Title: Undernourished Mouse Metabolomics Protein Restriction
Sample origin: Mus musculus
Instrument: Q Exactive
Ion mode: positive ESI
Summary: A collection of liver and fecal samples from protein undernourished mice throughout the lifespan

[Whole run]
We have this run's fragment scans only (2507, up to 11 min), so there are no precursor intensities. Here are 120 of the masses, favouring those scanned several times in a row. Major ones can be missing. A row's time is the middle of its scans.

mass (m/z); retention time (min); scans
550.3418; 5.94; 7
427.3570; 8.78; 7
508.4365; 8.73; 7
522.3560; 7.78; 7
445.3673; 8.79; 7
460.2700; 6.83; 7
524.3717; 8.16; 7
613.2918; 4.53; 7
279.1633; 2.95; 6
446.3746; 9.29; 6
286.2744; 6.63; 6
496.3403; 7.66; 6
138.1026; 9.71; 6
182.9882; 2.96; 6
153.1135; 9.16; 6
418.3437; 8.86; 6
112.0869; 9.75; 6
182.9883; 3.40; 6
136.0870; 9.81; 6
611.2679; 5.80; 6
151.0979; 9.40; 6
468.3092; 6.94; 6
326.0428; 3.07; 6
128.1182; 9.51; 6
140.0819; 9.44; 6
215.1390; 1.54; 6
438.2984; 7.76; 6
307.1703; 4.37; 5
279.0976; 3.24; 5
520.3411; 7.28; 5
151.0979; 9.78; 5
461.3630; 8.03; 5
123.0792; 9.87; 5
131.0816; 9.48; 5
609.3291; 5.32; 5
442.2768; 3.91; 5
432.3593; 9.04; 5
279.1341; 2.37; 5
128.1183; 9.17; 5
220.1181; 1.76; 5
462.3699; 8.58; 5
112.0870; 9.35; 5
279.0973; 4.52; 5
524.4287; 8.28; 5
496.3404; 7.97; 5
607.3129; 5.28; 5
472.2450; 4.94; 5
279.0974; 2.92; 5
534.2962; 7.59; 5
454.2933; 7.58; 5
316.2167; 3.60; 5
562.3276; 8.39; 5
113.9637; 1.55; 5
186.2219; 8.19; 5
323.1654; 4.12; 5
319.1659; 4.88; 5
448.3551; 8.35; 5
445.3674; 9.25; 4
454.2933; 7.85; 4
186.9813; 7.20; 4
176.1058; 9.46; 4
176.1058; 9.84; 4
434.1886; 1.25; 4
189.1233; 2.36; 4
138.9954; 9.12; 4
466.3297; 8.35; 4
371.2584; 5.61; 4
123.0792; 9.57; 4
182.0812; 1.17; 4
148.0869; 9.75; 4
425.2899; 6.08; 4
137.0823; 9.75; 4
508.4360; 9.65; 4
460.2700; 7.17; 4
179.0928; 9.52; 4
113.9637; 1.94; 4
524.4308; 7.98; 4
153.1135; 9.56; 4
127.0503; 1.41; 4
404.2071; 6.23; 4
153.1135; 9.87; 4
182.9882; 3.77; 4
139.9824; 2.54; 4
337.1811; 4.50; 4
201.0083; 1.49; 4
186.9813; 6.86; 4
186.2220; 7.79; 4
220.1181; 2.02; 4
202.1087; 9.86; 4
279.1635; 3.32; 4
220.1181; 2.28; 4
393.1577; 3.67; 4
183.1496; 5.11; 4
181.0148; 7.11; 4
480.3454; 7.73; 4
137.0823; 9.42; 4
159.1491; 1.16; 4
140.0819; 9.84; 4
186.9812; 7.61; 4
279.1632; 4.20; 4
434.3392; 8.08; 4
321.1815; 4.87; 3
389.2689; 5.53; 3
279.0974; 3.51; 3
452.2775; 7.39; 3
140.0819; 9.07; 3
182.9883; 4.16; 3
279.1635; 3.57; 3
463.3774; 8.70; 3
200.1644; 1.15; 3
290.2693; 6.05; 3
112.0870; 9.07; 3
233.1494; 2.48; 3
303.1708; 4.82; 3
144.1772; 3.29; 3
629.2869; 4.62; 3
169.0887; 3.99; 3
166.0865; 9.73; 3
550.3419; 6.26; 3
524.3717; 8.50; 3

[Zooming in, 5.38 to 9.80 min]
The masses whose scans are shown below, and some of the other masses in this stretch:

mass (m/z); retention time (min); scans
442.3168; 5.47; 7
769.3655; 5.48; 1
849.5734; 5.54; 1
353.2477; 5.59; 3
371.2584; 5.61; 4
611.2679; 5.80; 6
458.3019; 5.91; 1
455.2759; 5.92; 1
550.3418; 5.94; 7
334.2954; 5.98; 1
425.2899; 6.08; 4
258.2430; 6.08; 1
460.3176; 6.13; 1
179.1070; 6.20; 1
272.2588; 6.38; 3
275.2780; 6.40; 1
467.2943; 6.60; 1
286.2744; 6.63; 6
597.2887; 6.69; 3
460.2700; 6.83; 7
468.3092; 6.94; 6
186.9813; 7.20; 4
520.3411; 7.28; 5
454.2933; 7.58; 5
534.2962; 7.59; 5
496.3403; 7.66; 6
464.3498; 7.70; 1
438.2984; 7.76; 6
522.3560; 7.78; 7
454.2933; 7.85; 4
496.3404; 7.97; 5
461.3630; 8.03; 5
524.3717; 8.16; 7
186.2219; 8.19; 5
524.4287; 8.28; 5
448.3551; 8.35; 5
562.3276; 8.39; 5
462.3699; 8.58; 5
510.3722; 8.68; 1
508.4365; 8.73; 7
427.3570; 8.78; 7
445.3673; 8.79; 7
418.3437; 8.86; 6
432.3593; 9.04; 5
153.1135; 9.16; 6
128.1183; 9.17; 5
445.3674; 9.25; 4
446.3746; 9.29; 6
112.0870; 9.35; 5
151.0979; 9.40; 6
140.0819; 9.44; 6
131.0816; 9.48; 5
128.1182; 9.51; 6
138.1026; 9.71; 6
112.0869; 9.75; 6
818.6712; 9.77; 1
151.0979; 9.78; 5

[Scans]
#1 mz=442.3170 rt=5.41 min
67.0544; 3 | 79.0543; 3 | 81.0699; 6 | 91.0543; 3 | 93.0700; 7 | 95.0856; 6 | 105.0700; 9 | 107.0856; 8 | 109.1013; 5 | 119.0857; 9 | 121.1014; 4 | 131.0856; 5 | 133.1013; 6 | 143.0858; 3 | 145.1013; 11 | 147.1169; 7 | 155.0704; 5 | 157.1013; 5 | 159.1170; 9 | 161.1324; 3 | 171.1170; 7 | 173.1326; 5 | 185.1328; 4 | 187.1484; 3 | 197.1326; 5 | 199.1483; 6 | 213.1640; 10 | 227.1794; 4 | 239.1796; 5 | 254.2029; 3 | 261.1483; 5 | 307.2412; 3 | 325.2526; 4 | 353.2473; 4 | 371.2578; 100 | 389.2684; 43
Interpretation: Tentatively alpha-Phocaecholic acid, CC(CC(O)C(=O)O)C1CCC2C3C(O)CC4CC(O)CCC4(C)C3CC(O)C12C or a related isomer (C24H40O6, [M+NH4]+). (p = 0.52).
Possible structures for C24H40O6 [M+NH4]+ (probability):
alpha-Phocaecholic acid, CC(CC(O)C(=O)O)C1CCC2C3C(O)CC4CC(O)CCC4(C)C3CC(O)C12C, p=0.30
CC(CC(O)C(=O)O)C1CC(O)C2C3C(O)CC4CC(O)CCC4(C)C3CCC12C, p=0.11
1b,3a,7b-Trihydroxy-5b-cholanoic acid, CC12CCC3C(C(O)CC4CC(O)CC(O)C43C)C1CCC2C(O)CCCC(=O)O, p=0.08
CC(CCC(=O)O)C1CCC2C3C(O)CC4CC(O)CCC4(CO)C3CC(O)C12C, p=0.04
CC(CCC(=O)O)C1(O)CCC2C3C(O)CC4CC(O)CCC4(C)C3CC(O)C21C, p=0.03
not listed, p=0.44
Peak assignments:
81.0699 = C6H9+
93.0700 = C7H9+
95.0856 = C7H11+
105.0700 = C8H9+
107.0856 = C8H11+
109.1013 = C8H13+
119.0857 = C9H11+
121.1014 = C9H13+
131.0856 = C10H11+
133.1013 = C10H13+
145.1013 = C11H13+
147.1169 = C11H15+
155.0704 = C8H11O3+
157.1013 = C12H13+
159.1170 = C12H15+
171.1170 = C13H15+
173.1326 = C13H17+
185.1328 = C14H17+
197.1326 = C15H17+
199.1483 = C15H19+
213.1640 = C16H21+
227.1794 = C17H23+
239.1796 = C18H23+
353.2473 = C24H33O2+
371.2578 = C24H35O3+
389.2684 = C24H37O4+ (2 H2O + NH3 lost)

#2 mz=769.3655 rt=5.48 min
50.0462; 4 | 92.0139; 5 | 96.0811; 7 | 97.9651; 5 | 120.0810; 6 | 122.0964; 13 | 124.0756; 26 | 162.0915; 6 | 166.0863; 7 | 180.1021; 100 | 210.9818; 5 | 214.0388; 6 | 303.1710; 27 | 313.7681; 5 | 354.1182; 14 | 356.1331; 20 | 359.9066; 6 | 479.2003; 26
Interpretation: C39H53N4O12+; most likely C39H52N4O12 as [M+H]+. No structure assigned. (p = 0.76).
Peak assignments:
96.0811 = C6H10N+
120.0810 = C8H10N+
122.0964 = C8H12N+
124.0756 = C7H10NO+
162.0915 = C10H12NO+
166.0863 = C9H12NO2+
180.1021 = C10H14NO2+
303.1710 = C17H23N2O3+
354.1182 = C16H20NO8+
356.1331 = C16H22NO8+

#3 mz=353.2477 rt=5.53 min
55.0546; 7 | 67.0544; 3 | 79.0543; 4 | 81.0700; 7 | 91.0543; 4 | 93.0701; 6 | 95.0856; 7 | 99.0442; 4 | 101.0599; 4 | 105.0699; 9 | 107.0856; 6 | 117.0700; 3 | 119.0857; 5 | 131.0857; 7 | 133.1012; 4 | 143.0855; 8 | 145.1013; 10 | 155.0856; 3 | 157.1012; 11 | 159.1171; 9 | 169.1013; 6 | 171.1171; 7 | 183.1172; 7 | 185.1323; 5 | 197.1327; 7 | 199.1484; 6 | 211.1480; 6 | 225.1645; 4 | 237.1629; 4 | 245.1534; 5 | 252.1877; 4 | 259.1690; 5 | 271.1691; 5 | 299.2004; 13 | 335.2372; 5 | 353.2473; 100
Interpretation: Ion formula probably C24H33O2+. (p = 0.81). Likely class: Steroids and steroid derivatives. Possibly formed in the source.
Peak assignments:
55.0546 = C4H7+
67.0544 = C5H7+
79.0543 = C6H7+
81.0700 = C6H9+
91.0543 = C7H7+
93.0701 = C7H9+
95.0856 = C7H11+
99.0442 = C5H7O2+
101.0599 = C5H9O2+
105.0699 = C8H9+
107.0856 = C8H11+
117.0700 = C9H9+
119.0857 = C9H11+
131.0857 = C10H11+
133.1012 = C10H13+
143.0855 = C11H11+
145.1013 = C11H13+
155.0856 = C12H11+ (C12H22O2 lost)
157.1012 = C12H13+ (C12H20O2 lost)
159.1171 = C12H15+ (C12H18O2 lost)
169.1013 = C13H13+ (C11H20O2 lost)
171.1171 = C13H15+ (C11H18O2 lost)
183.1172 = C14H15+ (C10H18O2 lost)
185.1323 = C14H17+ (C10H16O2 lost)
197.1327 = C15H17+ (C9H16O2 lost)
199.1484 = C15H19+ (C9H14O2 lost)
211.1480 = C16H19+ (C8H14O2 lost)
225.1645 = C17H21+ (C7H12O2 lost)
237.1629 = C18H21+ (C6H12O2 lost)
245.1534 = C16H21O2+ (C8H12 lost)
252.1877 = C19H24+•
259.1690 = C17H23O2+ (C7H10 lost)
271.1691 = C18H23O2+ (C6H10 lost)
299.2004 = C20H27O2+ (C4H6 lost)
335.2372 = C24H31O+ (H2O lost)
353.2473 = C24H33O2+ precursor

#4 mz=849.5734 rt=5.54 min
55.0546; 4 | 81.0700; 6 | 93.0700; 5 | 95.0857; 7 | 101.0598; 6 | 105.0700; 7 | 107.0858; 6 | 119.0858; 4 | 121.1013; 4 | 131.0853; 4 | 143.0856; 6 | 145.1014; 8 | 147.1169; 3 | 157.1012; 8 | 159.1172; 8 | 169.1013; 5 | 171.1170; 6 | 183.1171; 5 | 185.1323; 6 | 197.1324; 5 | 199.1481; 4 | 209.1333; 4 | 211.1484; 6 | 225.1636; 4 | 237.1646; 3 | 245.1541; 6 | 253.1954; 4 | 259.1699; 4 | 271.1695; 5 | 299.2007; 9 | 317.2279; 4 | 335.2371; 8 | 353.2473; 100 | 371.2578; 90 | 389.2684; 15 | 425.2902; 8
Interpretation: Appears at about the same time as scan 1, and the two masses fit one molecule, C24H40O6, as [M+NH4]+ there and [2M+H]+ here. That would make the ion C48H81O12+.
Peak assignments:
55.0546 = C4H7+
81.0700 = C6H9+
93.0700 = C7H9+
95.0857 = C7H11+
101.0598 = C5H9O2+
105.0700 = C8H9+
107.0858 = C8H11+
131.0853 = C10H11+
143.0856 = C11H11+
145.1014 = C11H13+
157.1012 = C12H13+
159.1172 = C12H15+
169.1013 = C13H13+
171.1170 = C13H15+
183.1171 = C14H15+
185.1323 = C14H17+
197.1324 = C15H17+
199.1481 = C15H19+
211.1484 = C16H19+
225.1636 = C17H21+
245.1541 = C16H21O2+
259.1699 = C17H23O2+
271.1695 = C18H23O2+
299.2007 = C20H27O2+
335.2371 = C24H31O+
353.2473 = C24H33O2+
371.2578 = C24H35O3+
389.2684 = C24H37O4+
425.2902 = C24H41O6+

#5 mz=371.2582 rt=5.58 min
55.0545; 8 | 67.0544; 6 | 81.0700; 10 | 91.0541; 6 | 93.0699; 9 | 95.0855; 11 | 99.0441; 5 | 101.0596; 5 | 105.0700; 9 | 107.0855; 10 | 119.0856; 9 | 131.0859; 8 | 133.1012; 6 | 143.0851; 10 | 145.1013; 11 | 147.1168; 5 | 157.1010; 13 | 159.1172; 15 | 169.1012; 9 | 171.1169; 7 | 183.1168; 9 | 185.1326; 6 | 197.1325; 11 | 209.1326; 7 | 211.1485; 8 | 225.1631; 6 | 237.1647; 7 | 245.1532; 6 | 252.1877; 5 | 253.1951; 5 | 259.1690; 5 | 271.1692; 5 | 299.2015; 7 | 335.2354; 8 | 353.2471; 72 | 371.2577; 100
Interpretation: Ion formula C24H35O3+; adduct and structure open. Possibly formed in the source. (p = 1.00).
Peak assignments:
55.0545 = C4H7+
67.0544 = C5H7+
81.0700 = C6H9+
91.0541 = C7H7+
93.0699 = C7H9+
95.0855 = C7H11+
99.0441 = C5H7O2+
101.0596 = C5H9O2+
105.0700 = C8H9+
107.0855 = C8H11+
119.0856 = C9H11+
131.0859 = C10H11+
133.1012 = C10H13+
143.0851 = C11H11+
145.1013 = C11H13+
147.1168 = C11H15+
157.1010 = C12H13+
159.1172 = C12H15+
169.1012 = C13H13+
171.1169 = C13H15+
183.1168 = C14H15+ (C10H20O3 lost)
185.1326 = C14H17+ (C10H18O3 lost)
197.1325 = C15H17+ (C9H18O3 lost)
209.1326 = C16H17+ (C8H18O3 lost)
211.1485 = C16H19+ (C8H16O3 lost)
225.1631 = C17H21+ (C7H14O3 lost)
237.1647 = C18H21+ (C6H14O3 lost)
245.1532 = C16H21O2+ (C8H14O lost)
253.1951 = C19H25+ (C5H10O3 lost)
259.1690 = C17H23O2+ (C7H12O lost)
271.1692 = C18H23O2+ (C6H12O lost)
299.2015 = C20H27O2+ (C4H8O lost)
335.2354 = C24H31O+ (2 H2O lost)
353.2471 = C24H33O2+ (H2O lost)
371.2577 = C24H35O3+ precursor

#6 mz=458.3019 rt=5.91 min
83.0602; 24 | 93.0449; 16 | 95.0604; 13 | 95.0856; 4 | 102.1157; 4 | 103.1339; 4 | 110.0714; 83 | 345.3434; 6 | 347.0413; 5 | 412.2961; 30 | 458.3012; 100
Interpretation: C26H40N3O4+; most likely C26H39N3O4 as [M+H]+. No structure assigned. (p = 0.75).
Peak assignments:
83.0602 = C4H7N2+
93.0449 = C5H5N2+
95.0604 = C5H7N2+
95.0856 = C7H11+
110.0714 = C5H8N3+
412.2961 = C25H38N3O2+ (CH2O2 lost)
458.3012 = C26H40N3O4+ precursor

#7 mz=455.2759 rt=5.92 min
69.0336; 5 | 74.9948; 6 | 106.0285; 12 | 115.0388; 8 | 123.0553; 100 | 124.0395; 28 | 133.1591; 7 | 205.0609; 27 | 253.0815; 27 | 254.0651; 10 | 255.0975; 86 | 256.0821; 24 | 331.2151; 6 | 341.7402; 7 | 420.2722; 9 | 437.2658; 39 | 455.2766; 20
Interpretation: Ion formula probably C23H39N2O7+. (p = 0.78).
Peak assignments:
69.0336 = C4H5O+
106.0285 = C6H4NO+
115.0388 = C5H7O3+
123.0553 = C6H7N2O+
124.0395 = C6H6NO2+
205.0609 = C10H9N2O3+
253.0815 = C11H13N2O5+
254.0651 = C11H12NO6+
255.0975 = C11H15N2O5+
256.0821 = C11H14NO6+ (C12H25NO lost)
437.2658 = C23H37N2O6+ (H2O lost)
455.2766 = C23H39N2O7+ precursor

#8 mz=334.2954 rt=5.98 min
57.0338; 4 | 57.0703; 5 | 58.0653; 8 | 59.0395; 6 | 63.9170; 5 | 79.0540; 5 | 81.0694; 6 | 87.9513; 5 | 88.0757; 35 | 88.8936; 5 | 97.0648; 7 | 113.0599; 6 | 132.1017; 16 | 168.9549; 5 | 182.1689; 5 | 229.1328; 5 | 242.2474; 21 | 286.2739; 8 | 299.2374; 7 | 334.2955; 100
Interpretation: Ion formula probably C18H40NO4+. (p = 0.76).
Peak assignments:
57.0338 = C3H5O+
57.0703 = C4H9+
58.0653 = C3H8N+
79.0540 = C6H7+
81.0694 = C6H9+
88.0757 = C4H10NO+
97.0648 = C6H9O+
113.0599 = C6H9O2+
132.1017 = C6H14NO2+
242.2474 = C15H32NO+ (C3H8O3 lost)
286.2739 = C17H36NO2+ (CH4O2 lost)
334.2955 = C18H40NO4+ precursor

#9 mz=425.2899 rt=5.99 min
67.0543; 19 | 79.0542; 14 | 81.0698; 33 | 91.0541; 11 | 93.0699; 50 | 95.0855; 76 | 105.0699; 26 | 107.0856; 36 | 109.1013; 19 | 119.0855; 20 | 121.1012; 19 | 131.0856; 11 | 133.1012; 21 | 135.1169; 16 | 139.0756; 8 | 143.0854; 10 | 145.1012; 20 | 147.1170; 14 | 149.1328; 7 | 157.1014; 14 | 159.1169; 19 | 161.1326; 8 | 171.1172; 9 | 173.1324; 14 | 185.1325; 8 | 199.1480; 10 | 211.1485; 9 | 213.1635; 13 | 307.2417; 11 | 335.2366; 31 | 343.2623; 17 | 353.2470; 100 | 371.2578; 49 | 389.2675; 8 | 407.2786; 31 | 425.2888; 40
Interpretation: Ion formula C24H41O6+; adduct and structure open. (p = 1.00).
Peak assignments:
67.0543 = C5H7+
79.0542 = C6H7+
81.0698 = C6H9+
91.0541 = C7H7+
93.0699 = C7H9+
95.0855 = C7H11+
105.0699 = C8H9+
107.0856 = C8H11+
109.1013 = C8H13+
119.0855 = C9H11+
121.1012 = C9H13+
131.0856 = C10H11+
133.1012 = C10H13+
135.1169 = C10H15+
139.0756 = C8H11O2+
143.0854 = C11H11+
145.1012 = C11H13+
147.1170 = C11H15+
149.1328 = C11H17+
157.1014 = C12H13+
159.1169 = C12H15+
161.1326 = C12H17+
171.1172 = C13H15+
173.1324 = C13H17+
185.1325 = C14H17+
199.1480 = C15H19+
211.1485 = C16H19+
213.1635 = C16H21+
307.2417 = C23H31+
335.2366 = C24H31O+
343.2623 = C23H35O2+
353.2470 = C24H33O2+
371.2578 = C24H35O3+ (3 H2O lost)
389.2675 = C24H37O4+ (2 H2O lost)
407.2786 = C24H39O5+ (H2O lost)
425.2888 = C24H41O6+ precursor

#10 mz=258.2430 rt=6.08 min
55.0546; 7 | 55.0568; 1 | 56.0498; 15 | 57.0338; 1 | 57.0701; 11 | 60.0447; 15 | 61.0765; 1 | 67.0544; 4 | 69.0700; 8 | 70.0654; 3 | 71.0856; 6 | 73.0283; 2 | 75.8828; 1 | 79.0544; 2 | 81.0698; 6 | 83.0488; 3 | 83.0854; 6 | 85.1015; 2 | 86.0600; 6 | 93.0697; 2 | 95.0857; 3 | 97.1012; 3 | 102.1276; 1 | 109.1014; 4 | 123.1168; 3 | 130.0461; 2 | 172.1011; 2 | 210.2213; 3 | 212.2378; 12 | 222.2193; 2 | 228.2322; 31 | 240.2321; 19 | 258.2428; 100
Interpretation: Ion formula C15H32NO2+; adduct and structure open. (p = 1.00).
Peak assignments:
55.0546 = C4H7+
56.0498 = C3H6N+
57.0338 = C3H5O+
57.0701 = C4H9+
60.0447 = C2H6NO+ (C13H26O lost)
67.0544 = C5H7+
69.0700 = C5H9+ (C10H23NO2 lost)
70.0654 = C4H8N+ (C11H24O2 lost)
71.0856 = C5H11+ (C10H21NO2 lost)
73.0283 = C3H5O2+ (C12H27N lost)
79.0544 = C6H7+
81.0698 = C6H9+
83.0488 = C5H7O+
83.0854 = C6H11+ (C9H21NO2 lost)
85.1015 = C6H13+ (C9H19NO2 lost)
86.0600 = C4H8NO+ (C11H24O lost)
93.0697 = C7H9+
95.0857 = C7H11+
97.1012 = C7H13+ (C8H19NO2 lost)
102.1276 = C6H16N+ (C9H16O2 lost)
109.1014 = C8H13+
123.1168 = C9H15+
210.2213 = C14H28N+ (CH4O2 lost)
212.2378 = C14H30N+ (CH2O2 lost)
228.2322 = C14H30NO+ (CH2O lost)
240.2321 = C15H30NO+ (H2O lost)
258.2428 = C15H32NO2+ precursor

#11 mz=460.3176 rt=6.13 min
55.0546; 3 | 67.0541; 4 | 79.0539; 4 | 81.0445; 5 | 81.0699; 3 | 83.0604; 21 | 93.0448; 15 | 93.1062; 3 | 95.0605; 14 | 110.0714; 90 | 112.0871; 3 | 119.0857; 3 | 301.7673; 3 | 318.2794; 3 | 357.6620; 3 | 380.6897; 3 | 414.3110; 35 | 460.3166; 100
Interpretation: C26H42N3O4+; most likely C26H41N3O4 as [M+H]+. No structure assigned. (p = 0.81). Likely class: Carboxylic acids and derivatives.
Peak assignments:
67.0541 = C5H7+
79.0539 = C6H7+
81.0445 = C4H5N2+
83.0604 = C4H7N2+
93.0448 = C5H5N2+
95.0605 = C5H7N2+
110.0714 = C5H8N3+
414.3110 = C25H40N3O2+ (CH2O2 lost)
460.3166 = C26H42N3O4+ precursor

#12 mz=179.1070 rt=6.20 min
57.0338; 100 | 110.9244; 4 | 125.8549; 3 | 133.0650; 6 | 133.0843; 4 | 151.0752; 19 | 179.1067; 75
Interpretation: C11H15O2+; most likely C11H14O2 as [M+H]+. No structure assigned. (p = 0.96).
Possible structures for C11H14O2 [M+H]+ (probability):
1-(4-ethoxyphenyl)propan-1-one, CCOc1ccc(C(=O)CC)cc1, p=0.19
5-phenylvaleric acid, O=C(O)CCCCc1ccccc1, p=0.05
not listed, p=0.76
Peak assignments:
57.0338 = C3H5O+ (C8H10O lost)
133.0650 = C9H9O+ (C2H6O lost)
151.0752 = C9H11O2+ (C2H4 lost)
179.1067 = C11H15O2+ precursor

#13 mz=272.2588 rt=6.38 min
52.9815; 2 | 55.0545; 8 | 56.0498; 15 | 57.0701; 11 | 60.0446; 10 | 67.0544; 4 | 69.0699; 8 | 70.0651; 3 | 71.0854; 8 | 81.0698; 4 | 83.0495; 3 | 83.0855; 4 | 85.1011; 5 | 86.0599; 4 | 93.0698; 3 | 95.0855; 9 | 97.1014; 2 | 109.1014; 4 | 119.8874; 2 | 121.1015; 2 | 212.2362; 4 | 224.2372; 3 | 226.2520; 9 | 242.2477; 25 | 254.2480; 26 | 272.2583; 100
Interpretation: Ion formula C16H34NO2+; adduct and structure open. (p = 1.00).
Peak assignments:
55.0545 = C4H7+
56.0498 = C3H6N+
57.0701 = C4H9+
60.0446 = C2H6NO+
67.0544 = C5H7+
69.0699 = C5H9+
70.0651 = C4H8N+
71.0854 = C5H11+
81.0698 = C6H9+
83.0495 = C5H7O+
83.0855 = C6H11+ (C10H23NO2 lost)
85.1011 = C6H13+ (C10H21NO2 lost)
86.0599 = C4H8NO+ (C12H26O lost)
93.0698 = C7H9+
95.0855 = C7H11+
97.1014 = C7H13+ (C9H21NO2 lost)
109.1014 = C8H13+
121.1015 = C9H13+
224.2372 = C15H30N+ (CH4O2 lost)
226.2520 = C15H32N+ (CH2O2 lost)
242.2477 = C15H32NO+ (CH2O lost)
254.2480 = C16H32NO+ (H2O lost)
272.2583 = C16H34NO2+ precursor

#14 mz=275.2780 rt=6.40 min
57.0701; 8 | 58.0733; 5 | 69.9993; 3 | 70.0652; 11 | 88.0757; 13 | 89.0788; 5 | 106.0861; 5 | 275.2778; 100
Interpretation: Ion formula probably C16H36NO2+. The selected precursor is its M+1 isotope peak. (p = 0.74)

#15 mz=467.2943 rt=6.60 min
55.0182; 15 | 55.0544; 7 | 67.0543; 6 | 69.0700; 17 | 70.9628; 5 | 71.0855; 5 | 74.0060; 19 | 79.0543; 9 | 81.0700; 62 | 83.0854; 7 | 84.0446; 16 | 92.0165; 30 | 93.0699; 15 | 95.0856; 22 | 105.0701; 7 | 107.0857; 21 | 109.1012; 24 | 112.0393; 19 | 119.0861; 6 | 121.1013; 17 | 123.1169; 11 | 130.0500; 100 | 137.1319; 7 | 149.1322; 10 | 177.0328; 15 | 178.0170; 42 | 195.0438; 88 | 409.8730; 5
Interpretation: Ion formula probably C25H43N2O4S+. (p = 0.84).
Peak assignments:
55.0182 = C3H3O+
55.0544 = C4H7+
67.0543 = C5H7+
69.0700 = C5H9+
71.0855 = C5H11+
74.0060 = C2H4NS+
79.0543 = C6H7+
81.0700 = C6H9+
83.0854 = C6H11+
84.0446 = C4H6NO+
92.0165 = C2H6NOS+
93.0699 = C7H9+
95.0856 = C7H11+
105.0701 = C8H9+
107.0857 = C8H11+
109.1012 = C8H13+
112.0393 = C5H6NO2+
119.0861 = C9H11+
121.1013 = C9H13+
123.1169 = C9H15+
130.0500 = C5H8NO3+
137.1319 = C10H17+
149.1322 = C11H17+
178.0170 = C5H8NO4S+

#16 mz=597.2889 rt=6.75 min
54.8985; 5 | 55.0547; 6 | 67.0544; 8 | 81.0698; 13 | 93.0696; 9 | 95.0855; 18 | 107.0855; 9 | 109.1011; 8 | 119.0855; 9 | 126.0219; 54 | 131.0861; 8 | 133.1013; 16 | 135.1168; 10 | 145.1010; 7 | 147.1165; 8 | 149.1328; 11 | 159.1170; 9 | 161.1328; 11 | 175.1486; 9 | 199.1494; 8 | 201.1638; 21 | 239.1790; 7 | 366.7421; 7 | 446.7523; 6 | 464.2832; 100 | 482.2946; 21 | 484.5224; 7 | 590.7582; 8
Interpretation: Ion formula C26H49N2O9S2+; adduct and structure open. (p = 0.99).
Peak assignments:
55.0547 = C4H7+
67.0544 = C5H7+
81.0698 = C6H9+
93.0696 = C7H9+
95.0855 = C7H11+
107.0855 = C8H11+
109.1011 = C8H13+
119.0855 = C9H11+
126.0219 = C2H8NO3S+
131.0861 = C10H11+
133.1013 = C10H13+
135.1168 = C10H15+
145.1010 = C11H13+
147.1165 = C11H15+
149.1328 = C11H17+
159.1170 = C12H15+
161.1328 = C12H17+
175.1486 = C13H19+
201.1638 = C15H21+
239.1790 = C18H23+

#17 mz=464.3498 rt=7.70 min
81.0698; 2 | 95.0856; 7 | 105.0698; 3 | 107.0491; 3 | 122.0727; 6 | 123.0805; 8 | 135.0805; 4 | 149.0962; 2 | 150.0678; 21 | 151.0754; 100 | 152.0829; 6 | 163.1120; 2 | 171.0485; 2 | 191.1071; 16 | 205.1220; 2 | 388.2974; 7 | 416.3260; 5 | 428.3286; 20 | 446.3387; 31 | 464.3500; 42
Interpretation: Ion formula C24H51NO5P+; adduct and structure open. This ion alone may not settle the call. (p = 0.92).
Peak assignments:
95.0856 = C7H11+
123.0805 = C8H11O+
151.0754 = C9H11O2+
191.1071 = C12H15O2+
388.2974 = C21H43NO3P+ (C3H8O2 lost)
428.3286 = C24H47NO3P+ (2 H2O lost)
446.3387 = C24H49NO4P+ (H2O lost)
464.3500 = C24H51NO5P+ precursor

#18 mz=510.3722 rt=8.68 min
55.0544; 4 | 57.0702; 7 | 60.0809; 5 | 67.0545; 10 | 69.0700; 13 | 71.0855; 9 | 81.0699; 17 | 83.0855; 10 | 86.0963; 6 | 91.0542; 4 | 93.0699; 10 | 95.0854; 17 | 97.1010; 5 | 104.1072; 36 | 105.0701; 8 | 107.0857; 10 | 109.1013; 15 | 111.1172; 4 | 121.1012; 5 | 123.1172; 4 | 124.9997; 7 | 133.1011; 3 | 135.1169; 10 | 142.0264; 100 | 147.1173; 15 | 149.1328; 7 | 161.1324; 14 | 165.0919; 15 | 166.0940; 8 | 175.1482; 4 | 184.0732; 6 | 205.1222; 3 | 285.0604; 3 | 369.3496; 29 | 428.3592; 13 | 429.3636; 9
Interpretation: Ion formula C29H53NO4P+; adduct and structure open. (p = 1.00). Likely class: Steroids and steroid derivatives.
Peak assignments:
55.0544 = C4H7+
57.0702 = C4H9+
60.0809 = C3H10N+
67.0545 = C5H7+
69.0700 = C5H9+
71.0855 = C5H11+
81.0699 = C6H9+
83.0855 = C6H11+
86.0963 = C5H12N+
93.0699 = C7H9+
95.0854 = C7H11+
97.1010 = C7H13+
104.1072 = C5H14NO+
105.0701 = C8H9+
107.0857 = C8H11+
109.1013 = C8H13+
111.1172 = C8H15+
121.1012 = C9H13+
124.9997 = C2H6O4P+
135.1169 = C10H15+
142.0264 = C2H9NO4P+
147.1173 = C11H15+
149.1328 = C11H17+
161.1324 = C12H17+
175.1482 = C13H19+
184.0732 = C5H15NO4P+

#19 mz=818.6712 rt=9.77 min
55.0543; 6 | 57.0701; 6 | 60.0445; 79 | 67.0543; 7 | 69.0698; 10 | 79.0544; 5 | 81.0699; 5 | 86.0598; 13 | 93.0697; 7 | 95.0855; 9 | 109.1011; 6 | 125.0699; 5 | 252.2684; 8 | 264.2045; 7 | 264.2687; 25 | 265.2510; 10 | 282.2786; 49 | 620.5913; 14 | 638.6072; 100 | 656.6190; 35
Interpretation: C46H92NO10+; most likely C46H91NO10 as [M+H]+. No structure assigned. (p = 0.99).
Peak assignments:
55.0543 = C4H7+
57.0701 = C4H9+
60.0445 = C2H6NO+
67.0543 = C5H7+
69.0698 = C5H9+
79.0544 = C6H7+
81.0699 = C6H9+
86.0598 = C4H8NO+
93.0697 = C7H9+
95.0855 = C7H11+
109.1011 = C8H13+
252.2684 = C17H34N+
264.2687 = C18H34N+
282.2786 = C18H36NO+
620.5913 = C44H76O+•
638.6072 = C40H80NO4+ (C6H12O6 lost)
656.6190 = C40H82NO5+ (C6H10O5 lost)

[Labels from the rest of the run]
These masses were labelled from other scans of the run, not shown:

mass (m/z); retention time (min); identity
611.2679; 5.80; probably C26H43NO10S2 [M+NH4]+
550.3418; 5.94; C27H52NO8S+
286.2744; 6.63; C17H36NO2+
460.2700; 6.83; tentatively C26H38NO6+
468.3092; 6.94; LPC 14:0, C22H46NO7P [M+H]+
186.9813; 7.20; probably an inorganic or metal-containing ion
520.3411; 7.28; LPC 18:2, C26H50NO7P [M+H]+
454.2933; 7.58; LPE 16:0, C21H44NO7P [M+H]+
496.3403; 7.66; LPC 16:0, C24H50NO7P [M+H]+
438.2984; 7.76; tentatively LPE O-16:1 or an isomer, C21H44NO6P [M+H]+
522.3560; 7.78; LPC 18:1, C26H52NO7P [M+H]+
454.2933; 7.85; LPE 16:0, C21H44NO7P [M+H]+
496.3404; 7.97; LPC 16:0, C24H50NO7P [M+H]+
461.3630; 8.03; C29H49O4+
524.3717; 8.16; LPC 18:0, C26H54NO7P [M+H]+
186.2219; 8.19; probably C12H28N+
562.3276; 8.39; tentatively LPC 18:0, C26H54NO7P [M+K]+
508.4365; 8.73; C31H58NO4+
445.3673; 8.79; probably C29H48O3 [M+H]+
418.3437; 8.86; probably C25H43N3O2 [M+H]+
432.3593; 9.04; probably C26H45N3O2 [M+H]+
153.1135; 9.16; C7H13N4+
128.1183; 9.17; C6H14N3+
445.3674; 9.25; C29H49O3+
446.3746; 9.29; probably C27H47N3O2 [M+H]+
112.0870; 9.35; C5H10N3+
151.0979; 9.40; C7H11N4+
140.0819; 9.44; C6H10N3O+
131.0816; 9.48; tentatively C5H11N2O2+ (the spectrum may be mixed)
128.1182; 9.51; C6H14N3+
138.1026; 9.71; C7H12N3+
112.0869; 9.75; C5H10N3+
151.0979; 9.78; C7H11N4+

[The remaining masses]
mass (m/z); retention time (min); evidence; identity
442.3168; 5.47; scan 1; tentatively alpha-Phocaecholic acid or an isomer, C24H40O6 [M+NH4]+
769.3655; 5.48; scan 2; probably C39H52N4O12 [M+H]+
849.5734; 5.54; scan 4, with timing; probably [2M+H]+ of the molecule that gives 442.3168 (tentatively alpha-Phocaecholic acid or an isomer)
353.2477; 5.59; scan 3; tentatively C24H33O2+
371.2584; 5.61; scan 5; C24H35O3+
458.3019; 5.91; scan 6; probably C26H39N3O4 [M+H]+
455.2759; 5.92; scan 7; tentatively C23H39N2O7+
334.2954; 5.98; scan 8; tentatively C18H40NO4+
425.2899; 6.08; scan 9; C24H41O6+
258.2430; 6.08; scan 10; C15H32NO2+
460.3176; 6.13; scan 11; probably C26H41N3O4 [M+H]+
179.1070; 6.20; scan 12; probably C11H14O2 [M+H]+
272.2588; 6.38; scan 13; C16H34NO2+
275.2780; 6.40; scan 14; perhaps an isotope peak of C16H36NO2+
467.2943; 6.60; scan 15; tentatively C25H43N2O4S+
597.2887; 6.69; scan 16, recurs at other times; C26H49N2O9S2+ (perhaps background, or a peak's tail)
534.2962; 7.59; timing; probably [M+K]+ of the molecule that gives 496.3403 (LPC 16:0)
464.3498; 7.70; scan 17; probably C24H51NO5P+
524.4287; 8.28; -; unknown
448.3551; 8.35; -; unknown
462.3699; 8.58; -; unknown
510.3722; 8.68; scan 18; C29H53NO4P+
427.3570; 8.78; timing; probably [M+H-H2O]+ of the molecule that gives 445.3673 (C29H48O3)
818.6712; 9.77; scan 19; probably C46H91NO10 [M+H]+

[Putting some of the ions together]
- At 5.47 min, 2 masses probably come from one molecule, tentatively alpha-Phocaecholic acid or an isomer (C24H40O6): 442.3168 [M+NH4]+ and 849.5734 [2M+H]+.
- At 7.66 min, 2 masses probably come from one molecule, LPC 16:0 (C24H50NO7P): 496.3403 [M+H]+ and 534.2962 [M+K]+.
- At 8.79 min, 2 masses probably come from one molecule, C29H48O3: 445.3673 [M+H]+ and 427.3570 [M+H-H2O]+.